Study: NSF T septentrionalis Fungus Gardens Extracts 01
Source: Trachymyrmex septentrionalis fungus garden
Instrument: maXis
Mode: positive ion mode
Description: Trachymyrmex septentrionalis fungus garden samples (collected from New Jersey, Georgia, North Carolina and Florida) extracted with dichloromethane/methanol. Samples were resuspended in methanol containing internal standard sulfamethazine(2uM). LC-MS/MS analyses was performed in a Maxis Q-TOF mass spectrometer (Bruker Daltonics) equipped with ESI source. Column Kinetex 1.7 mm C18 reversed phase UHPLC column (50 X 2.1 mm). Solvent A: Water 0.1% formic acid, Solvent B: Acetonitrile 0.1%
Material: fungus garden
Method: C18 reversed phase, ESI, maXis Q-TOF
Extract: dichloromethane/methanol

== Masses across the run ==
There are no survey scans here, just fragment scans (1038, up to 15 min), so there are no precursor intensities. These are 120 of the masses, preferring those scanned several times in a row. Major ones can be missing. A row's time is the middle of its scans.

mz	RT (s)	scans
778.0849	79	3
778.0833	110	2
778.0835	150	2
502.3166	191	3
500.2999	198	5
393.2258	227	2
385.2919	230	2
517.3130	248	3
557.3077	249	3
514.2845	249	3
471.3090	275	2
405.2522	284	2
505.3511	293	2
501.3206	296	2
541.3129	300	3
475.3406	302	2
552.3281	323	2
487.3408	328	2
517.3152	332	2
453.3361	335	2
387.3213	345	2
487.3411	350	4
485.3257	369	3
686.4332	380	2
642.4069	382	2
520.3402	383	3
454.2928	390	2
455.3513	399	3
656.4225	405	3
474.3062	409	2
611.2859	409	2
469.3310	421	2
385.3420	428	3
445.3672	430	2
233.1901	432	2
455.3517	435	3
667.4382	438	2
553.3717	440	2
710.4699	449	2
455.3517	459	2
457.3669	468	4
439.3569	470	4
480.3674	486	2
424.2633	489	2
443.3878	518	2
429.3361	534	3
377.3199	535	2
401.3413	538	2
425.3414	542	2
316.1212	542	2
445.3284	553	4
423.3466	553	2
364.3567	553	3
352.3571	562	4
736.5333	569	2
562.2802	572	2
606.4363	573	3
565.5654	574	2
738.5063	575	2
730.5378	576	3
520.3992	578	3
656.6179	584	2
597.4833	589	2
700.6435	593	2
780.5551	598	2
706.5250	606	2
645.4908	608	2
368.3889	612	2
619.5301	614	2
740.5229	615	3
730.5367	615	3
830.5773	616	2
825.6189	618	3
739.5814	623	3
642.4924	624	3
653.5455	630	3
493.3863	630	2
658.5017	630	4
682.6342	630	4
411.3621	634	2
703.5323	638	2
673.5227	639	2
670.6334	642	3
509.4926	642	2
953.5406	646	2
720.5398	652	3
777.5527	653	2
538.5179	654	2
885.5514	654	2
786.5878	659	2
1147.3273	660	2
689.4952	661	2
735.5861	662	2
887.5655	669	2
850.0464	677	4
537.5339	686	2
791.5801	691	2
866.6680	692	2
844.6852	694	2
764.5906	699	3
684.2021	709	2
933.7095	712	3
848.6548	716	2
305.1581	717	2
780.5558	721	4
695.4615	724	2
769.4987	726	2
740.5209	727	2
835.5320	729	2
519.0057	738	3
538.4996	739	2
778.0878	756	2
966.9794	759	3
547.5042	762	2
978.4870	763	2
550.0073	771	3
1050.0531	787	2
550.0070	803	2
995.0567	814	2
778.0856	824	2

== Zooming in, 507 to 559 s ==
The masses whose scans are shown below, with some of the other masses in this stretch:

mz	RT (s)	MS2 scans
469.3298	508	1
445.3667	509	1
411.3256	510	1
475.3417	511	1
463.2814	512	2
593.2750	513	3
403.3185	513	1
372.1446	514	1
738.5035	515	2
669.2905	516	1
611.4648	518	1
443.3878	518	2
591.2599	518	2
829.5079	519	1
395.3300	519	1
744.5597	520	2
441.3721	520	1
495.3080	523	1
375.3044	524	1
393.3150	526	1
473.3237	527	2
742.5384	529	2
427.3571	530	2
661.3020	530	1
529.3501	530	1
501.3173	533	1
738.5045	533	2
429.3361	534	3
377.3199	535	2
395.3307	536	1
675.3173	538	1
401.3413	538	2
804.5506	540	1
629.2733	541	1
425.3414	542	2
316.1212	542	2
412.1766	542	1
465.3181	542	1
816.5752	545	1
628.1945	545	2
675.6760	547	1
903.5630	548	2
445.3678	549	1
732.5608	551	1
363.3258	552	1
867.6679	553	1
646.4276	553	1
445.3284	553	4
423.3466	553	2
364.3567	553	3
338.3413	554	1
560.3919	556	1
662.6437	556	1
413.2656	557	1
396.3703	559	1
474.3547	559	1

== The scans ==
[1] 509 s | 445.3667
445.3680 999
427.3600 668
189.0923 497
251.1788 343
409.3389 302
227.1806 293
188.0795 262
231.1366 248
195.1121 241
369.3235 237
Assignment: Best ion formula, uncertain: C29H49O3+.

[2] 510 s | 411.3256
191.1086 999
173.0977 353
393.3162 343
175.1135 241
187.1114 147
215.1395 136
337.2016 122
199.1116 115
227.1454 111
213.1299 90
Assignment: Composition C28H43O2+; not identified further. Some main peaks are unassigned, so the spectrum may be mixed.

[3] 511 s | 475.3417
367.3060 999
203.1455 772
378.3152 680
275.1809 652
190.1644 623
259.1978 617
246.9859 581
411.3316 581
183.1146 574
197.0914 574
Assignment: Best ion formula, uncertain: C29H47O5+. This scan alone may not settle the call. Some main peaks are unassigned, so the spectrum may be mixed.

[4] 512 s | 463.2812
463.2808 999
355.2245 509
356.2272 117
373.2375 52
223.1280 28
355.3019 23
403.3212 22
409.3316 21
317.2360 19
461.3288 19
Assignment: Best ion formula, uncertain: C28H40NaO4+. This scan alone may not settle the call.
Peak assignments:
463.2808 precursor
373.2375 C23H33O4+ (C5H7Na lost)
355.2245 C21H32NaO3+
Chance of each structure for C28H40O4 [M+Na]+:
Jiangxienone, CC(C)C(C)C=CC(C)C1CCC2C(=CC(=O)OC3(C)CCC=CC3=O)C(=O)CCC21C, p=0.15
other, p=0.85

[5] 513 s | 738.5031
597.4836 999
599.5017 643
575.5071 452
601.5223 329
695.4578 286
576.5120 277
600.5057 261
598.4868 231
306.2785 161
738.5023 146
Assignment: Best ion formula, uncertain: C39H74NNaO8P+.
Peak assignments:
738.5023 precursor
599.5017 C37H68NaO4+
597.4836 C37H66NaO4+
306.2785 C20H36NO+

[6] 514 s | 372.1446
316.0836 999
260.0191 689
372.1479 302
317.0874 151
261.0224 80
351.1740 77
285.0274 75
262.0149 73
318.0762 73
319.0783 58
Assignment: Ion C21H26NOS2+, likely [M+H]+ of C21H25NOS2; structure open.
Peak assignments:
372.1479 precursor
316.0836 C17H18NOS2+ (C4H8 lost)
260.0191 C13H10NOS2+
Chance of each structure for C21H25NOS2 [M+H]+:
CC(C)(C)c1cc(Sc2nc3ccccc3s2)cc(C(C)(C)C)c1O (in silico), p=0.19
CC(C)(C)c1cc(Sc2nc3ccccc3s2)c(O)c(C(C)(C)C)c1 (in silico), p=0.04
other, p=0.77

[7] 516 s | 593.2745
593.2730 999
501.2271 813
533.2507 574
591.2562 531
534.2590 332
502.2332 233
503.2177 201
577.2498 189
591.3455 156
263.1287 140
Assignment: Best ion formula, uncertain: C35H37N4O5+. This scan alone may not settle the call.

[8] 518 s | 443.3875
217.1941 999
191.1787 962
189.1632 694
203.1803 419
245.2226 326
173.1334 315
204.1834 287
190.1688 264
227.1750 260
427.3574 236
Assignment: Composition C30H51O2+; not identified further.

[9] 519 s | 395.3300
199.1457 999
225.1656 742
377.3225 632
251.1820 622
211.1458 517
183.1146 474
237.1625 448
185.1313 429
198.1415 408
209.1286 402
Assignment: Best ion formula, uncertain: C28H43O+. This scan alone may not settle the call. Some main peaks are unassigned, so the spectrum may be mixed.

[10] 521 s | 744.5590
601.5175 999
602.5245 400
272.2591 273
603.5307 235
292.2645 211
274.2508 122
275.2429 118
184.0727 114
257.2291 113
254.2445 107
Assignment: Probably HexCer 35:2;O4, C41H77NO10, as [M+H]+. This scan alone may not settle the call.
Peak assignments:
602.5245 C39H70O4+•
601.5175 C39H69O4+
292.2645 C19H34NO+
272.2591 C16H34NO2+

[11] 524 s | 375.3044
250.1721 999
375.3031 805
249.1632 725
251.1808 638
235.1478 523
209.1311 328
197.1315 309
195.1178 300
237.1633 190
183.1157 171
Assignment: Best ion formula, uncertain: C28H39+. This scan alone may not settle the call.
Peak assignments:
375.3031 precursor
250.1721 C19H22+•
249.1632 C19H21+
237.1633 C18H21+
235.1478 C18H19+
197.1315 C15H17+
183.1157 C14H15+

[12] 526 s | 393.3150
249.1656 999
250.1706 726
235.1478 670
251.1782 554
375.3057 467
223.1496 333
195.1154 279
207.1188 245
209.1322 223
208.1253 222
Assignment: Best ion formula, uncertain: C28H41O+. This scan alone may not settle the call.
Peak assignments:
375.3057 C28H39+ (H2O lost)
251.1782 C19H23+
250.1706 C19H22+•
235.1478 C18H19+
209.1322 C16H17+
208.1253 C16H16+•
Chance of each structure:
Citreoanthrasteroide B, Cc1c2c(cc3c1CC(O)CC3)C1CCC(C(C)C=CC(C)C(C)C)C1(C)C=C2 as [M+H]+, p=0.15
ergosta-7,9(11),22-trien-3beta,5beta,6beta-triol, CC(C)C(C)C=CC(C)C1CCC2C3=CC(O)C4(O)CC(O)CCC4(C)C3=CCC21C as [M+H-2H2O]+, p=0.07
other, p=0.78

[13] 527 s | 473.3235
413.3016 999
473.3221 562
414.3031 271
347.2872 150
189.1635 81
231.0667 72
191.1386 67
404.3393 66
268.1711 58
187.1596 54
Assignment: Best ion formula, uncertain: C27H46NaO5+.
Peak assignments:
473.3221 precursor
413.3016 C25H42NaO3+ (C2H4O2 lost)
189.1635 C14H21+

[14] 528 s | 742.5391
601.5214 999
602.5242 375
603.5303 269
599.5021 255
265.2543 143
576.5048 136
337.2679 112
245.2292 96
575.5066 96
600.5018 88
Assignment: PE 36:3, C41H76NO8P, [M+H]+; phosphatidylethanolamine by its class-specific fragments.
Peak assignments:
601.5214 C39H69O4+
599.5021 C39H67O4+

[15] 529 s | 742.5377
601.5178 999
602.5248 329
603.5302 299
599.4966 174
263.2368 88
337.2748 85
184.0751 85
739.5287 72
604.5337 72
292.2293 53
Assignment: Composition C41H77NO8P+; not identified further.
Peak assignments:
602.5248 C35H73NO4P+
601.5178 C39H69O4+
337.2748 C21H37O3+
263.2368 C18H31O+
184.0751 C12H10NO+

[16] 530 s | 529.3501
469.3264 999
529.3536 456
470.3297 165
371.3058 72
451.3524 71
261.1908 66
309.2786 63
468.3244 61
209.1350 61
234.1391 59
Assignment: Best ion formula, uncertain: C30H50NaO6+.
Peak assignments:
529.3536 precursor
469.3264 C28H46NaO4+ (C2H4O2 lost)
451.3524 C29H48NaO2+ (CH2O4 lost)
309.2786 C20H37O2+

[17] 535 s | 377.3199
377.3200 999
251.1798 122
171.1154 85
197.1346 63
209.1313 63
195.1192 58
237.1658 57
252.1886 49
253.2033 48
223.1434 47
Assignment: Best ion formula, uncertain: C28H41+.

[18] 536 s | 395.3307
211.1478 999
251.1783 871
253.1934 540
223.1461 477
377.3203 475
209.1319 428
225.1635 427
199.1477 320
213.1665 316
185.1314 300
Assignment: Composition C28H43O+; not identified further.
Peak assignments:
377.3203 C28H41+ (H2O lost)
251.1783 C19H23+
225.1635 C17H21+
211.1478 C16H19+
209.1319 C16H17+
199.1477 C15H19+
185.1314 C14H17+
Chance of each structure for C28H42O [M+H]+:
CC(C)C(C)C=CC(C)C1CC=C2C3=C(CCC21C)C1(C)CCC(O)CC1=CC3, p=0.11
other, p=0.89

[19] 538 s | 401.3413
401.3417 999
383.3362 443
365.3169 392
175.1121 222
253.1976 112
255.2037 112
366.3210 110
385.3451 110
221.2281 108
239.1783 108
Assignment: Ion C27H45O2+, likely [M+H]+ of C27H44O2; structure open.

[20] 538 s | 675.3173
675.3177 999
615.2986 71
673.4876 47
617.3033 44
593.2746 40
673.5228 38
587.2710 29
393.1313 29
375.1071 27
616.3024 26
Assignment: Best ion formula, uncertain: C40H43N4O6+. This scan alone may not settle the call.
Peak assignments:
675.3177 precursor
617.3033 C39H41N2O5+ (CH2N2O lost)
615.2986 C38H39N4O4+ (C2H4O2 lost)
593.2746 C35H37N4O5+ (C5H6O lost)
375.1071 C20H15N4O4+

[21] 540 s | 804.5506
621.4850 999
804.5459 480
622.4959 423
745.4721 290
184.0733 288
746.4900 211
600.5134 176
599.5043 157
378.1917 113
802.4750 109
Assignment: Ion C44H80NNaO8P+, likely [M+Na]+ of C44H80NO8P; structure open.
Peak assignments:
804.5459 precursor
599.5043 C39H67O4+

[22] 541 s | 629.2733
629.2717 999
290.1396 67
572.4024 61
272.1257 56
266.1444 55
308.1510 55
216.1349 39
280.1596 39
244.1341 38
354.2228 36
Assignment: Best ion formula, uncertain: C36H38N4NaO5+. This ion alone may not settle the call.
Peak assignments:
629.2717 precursor
354.2228 C26H28N+
308.1510 C19H20N2O2+•
290.1396 C16H20NO4+
272.1257 C14H19NNaO3+
244.1341 C15H18NO2+

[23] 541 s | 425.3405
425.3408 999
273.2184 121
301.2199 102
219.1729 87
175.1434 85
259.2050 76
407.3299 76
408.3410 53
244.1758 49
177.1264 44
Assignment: Best ion formula, uncertain: C29H45O2+.

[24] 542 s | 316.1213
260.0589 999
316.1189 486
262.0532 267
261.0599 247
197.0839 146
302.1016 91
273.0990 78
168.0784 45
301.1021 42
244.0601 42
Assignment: [M+H]+ of C17H18ClN3O; best candidate, uncertain: Bumetrizole, Cc1cc(-n2nc3ccc(Cl)cc3n2)c(O)c(C(C)(C)C)c1. This scan alone may not settle the call.
Peak assignments:
316.1189 precursor
260.0589 C13H11ClN3O+ (C4H8 lost)
197.0839 C10H14ClN2+
Chance of each structure for C17H18ClN3O [M+H]+:
Bumetrizole, Cc1cc(-n2nc3ccc(Cl)cc3n2)c(O)c(C(C)(C)C)c1, p=0.58
other, p=0.42

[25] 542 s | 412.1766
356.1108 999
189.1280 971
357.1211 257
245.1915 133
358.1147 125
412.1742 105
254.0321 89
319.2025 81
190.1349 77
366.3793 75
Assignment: Likely metal adduct ion.

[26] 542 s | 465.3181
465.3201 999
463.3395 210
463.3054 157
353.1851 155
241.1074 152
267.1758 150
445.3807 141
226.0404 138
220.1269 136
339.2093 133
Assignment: Best ion formula, uncertain: C25H46NaO6+. This scan alone may not settle the call.

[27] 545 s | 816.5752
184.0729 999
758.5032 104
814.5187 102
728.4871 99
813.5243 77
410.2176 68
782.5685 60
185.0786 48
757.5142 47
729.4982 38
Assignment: Tentatively the lipid PC 36:3;O2 (C44H82NO10P, [M+H]+).
Peak assignments:
728.4871 C39H71NO9P+ (C5H12O lost)
410.2176 C21H32NO7+
184.0729 C5H15NO4P+

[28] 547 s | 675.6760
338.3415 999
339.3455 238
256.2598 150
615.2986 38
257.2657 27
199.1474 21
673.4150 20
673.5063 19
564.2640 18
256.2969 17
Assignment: Best ion formula, uncertain: C44H87N2O2+. This ion alone may not settle the call.
Peak assignments:
338.3415 C22H44NO+

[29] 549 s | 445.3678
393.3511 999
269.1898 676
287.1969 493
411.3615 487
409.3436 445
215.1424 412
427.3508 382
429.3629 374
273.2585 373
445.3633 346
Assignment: Best ion formula, uncertain: C29H49O3+.

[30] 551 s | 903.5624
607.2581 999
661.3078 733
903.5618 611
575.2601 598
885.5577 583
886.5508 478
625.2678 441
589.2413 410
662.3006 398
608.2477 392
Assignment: Best ion formula, uncertain: C55H75N4O7+. Likely class: Tetrapyrroles and derivatives.
Peak assignments:
903.5618 precursor
662.3006 C40H42N2O7+•
625.2678 C35H37N4O7+
607.2581 C37H37NO7+•
589.2413 C35H33N4O5+
575.2601 C32H37N3O7+•
Chance of each structure for C55H74N4O7 [M+H]+:
C=Cc1c(C)c2cc3nc(c4c5nc(cc6[nH]c(cc1[nH]2)c(C)c6CC)C(C)=C5C(=O)OC4(O)C(=O)OC)C(CCC(=O)OCC=C(C)CCCC(C)CCCC(C)CCCC(C)C)C3C, p=0.10
C=Cc1c(C)c2cc3nc(c4c5nc(cc6[nH]c(cc1[nH]2)c(C)c6CC)C(C)=C5C1(O)OOC41C(=O)OC)C(CCC(=O)OCC=C(C)CCCC(C)CCCC(C)CCCC(C)C)C3C, p=0.05
other, p=0.85

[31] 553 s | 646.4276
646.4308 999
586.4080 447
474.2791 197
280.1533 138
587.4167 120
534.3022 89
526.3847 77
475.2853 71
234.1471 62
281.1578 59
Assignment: Best ion formula, uncertain: C35H61NNaO8+.
Peak assignments:
646.4308 precursor
586.4080 C33H57NNaO6+ (C2H4O2 lost)
534.3022 C27H45NNaO8+
526.3847 C31H53NNaO4+
280.1533 C15H22NO4+
234.1471 C12H21NNaO2+

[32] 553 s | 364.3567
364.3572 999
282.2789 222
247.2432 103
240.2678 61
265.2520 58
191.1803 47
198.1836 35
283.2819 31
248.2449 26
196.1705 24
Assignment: Ion C24H46NO+, likely [M+H]+ of C24H45NO; structure open. This scan alone may not settle the call.
Peak assignments:
364.3572 precursor
282.2789 C18H36NO+ (C6H10 lost)
265.2520 C18H33O+ (C6H13N lost)
240.2678 C16H34N+

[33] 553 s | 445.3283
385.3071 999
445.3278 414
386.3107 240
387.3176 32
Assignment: Best ion formula, uncertain: C26H46NaO4+.
Peak assignments:
445.3278 precursor
385.3071 C24H42NaO2+ (C2H4O2 lost)

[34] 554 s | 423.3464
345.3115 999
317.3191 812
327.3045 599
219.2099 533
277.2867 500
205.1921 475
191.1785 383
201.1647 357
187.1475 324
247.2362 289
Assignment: Best ion formula, uncertain: C26H47O4+. This scan alone may not settle the call.

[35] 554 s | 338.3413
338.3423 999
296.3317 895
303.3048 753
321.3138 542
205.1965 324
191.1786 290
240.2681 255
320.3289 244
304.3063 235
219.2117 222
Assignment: Composition C22H44NO+; not identified further. This scan alone may not settle the call.

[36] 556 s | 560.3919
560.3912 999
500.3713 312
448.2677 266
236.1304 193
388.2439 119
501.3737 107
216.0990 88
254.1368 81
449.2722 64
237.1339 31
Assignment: Ion C31H55NNaO6+, likely [M+Na]+ of C31H55NO6; structure open.
Peak assignments:
560.3912 precursor
500.3713 C29H51NNaO4+ (C2H4O2 lost)
448.2677 C23H39NNaO6+
388.2439 C21H35NNaO4+
254.1368 C11H21NNaO4+
216.0990 C11H15NNaO2+

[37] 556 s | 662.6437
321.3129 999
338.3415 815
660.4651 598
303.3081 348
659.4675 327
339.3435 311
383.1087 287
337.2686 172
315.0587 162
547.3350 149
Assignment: Best ion formula, uncertain: C43H84NO3+. This scan alone may not settle the call. Some main peaks are unassigned, so the spectrum may be mixed.

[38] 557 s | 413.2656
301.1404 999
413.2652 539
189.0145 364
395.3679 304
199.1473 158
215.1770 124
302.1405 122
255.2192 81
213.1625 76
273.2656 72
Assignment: [M+Na]+ of C24H38O4; a weak lead is Dioctyl Phthalate, CCCCCCCCOC(=O)c1ccccc1C(=O)OCCCCCCCC or something close to it.
Peak assignments:
413.2652 precursor
301.1404 C16H22NaO4+
213.1625 C16H21+
199.1473 C15H19+

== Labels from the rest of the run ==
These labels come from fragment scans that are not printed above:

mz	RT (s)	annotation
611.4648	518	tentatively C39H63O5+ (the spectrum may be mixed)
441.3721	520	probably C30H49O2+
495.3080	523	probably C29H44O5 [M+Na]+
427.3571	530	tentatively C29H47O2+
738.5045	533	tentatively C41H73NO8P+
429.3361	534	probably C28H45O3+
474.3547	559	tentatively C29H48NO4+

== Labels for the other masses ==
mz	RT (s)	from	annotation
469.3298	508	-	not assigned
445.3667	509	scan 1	tentatively C29H49O3+
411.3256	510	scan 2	probably C28H43O2+ (the spectrum may be mixed)
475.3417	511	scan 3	tentatively C29H47O5+ (the spectrum may be mixed)
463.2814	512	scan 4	tentatively C28H40NaO4+
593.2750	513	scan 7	tentatively C35H37N4O5+
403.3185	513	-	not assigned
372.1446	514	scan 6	probably C21H25NOS2 [M+H]+
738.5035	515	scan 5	tentatively C39H74NNaO8P+
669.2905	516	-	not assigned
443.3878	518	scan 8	probably C30H51O2+
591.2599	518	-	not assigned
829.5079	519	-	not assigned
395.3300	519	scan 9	tentatively C28H43O+ (the spectrum may be mixed)
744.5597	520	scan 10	likely HexCer 35:2;O4, C41H77NO10 [M+H]+
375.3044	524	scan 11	tentatively C28H39+
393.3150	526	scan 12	tentatively C28H41O+
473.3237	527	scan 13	tentatively C27H46NaO5+
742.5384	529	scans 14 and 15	PE 36:3, C41H76NO8P [M+H]+
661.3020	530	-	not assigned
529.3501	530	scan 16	tentatively C30H50NaO6+
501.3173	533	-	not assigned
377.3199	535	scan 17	tentatively C28H41+
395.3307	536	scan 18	C28H43O+
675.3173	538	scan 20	tentatively C40H43N4O6+
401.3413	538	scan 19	probably C27H44O2 [M+H]+
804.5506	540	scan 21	probably C44H80NO8P [M+Na]+
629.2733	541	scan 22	tentatively C36H38N4NaO5+
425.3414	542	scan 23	tentatively C29H45O2+
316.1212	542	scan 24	tentatively Bumetrizole, C17H18ClN3O [M+H]+, usually a lab contaminant
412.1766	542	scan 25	probably a metal adduct ion
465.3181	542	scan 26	tentatively C25H46NaO6+
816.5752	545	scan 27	tentatively PC 36:3;O2, C44H82NO10P [M+H]+
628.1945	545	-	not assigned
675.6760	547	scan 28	tentatively C44H87N2O2+
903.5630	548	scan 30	tentatively C55H75N4O7+
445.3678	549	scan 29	tentatively C29H49O3+
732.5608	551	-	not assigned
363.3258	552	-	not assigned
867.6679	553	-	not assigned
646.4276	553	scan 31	tentatively C35H61NNaO8+
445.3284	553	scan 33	tentatively C26H46NaO4+
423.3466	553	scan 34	tentatively C26H47O4+
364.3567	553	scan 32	probably C24H45NO [M+H]+
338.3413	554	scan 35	probably C22H44NO+
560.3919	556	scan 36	probably C31H55NO6 [M+Na]+
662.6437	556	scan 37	tentatively C43H84NO3+ (the spectrum may be mixed)
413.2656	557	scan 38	tentatively Dioctyl Phthalate or an isomer, C24H38O4 [M+Na]+, usually a lab contaminant
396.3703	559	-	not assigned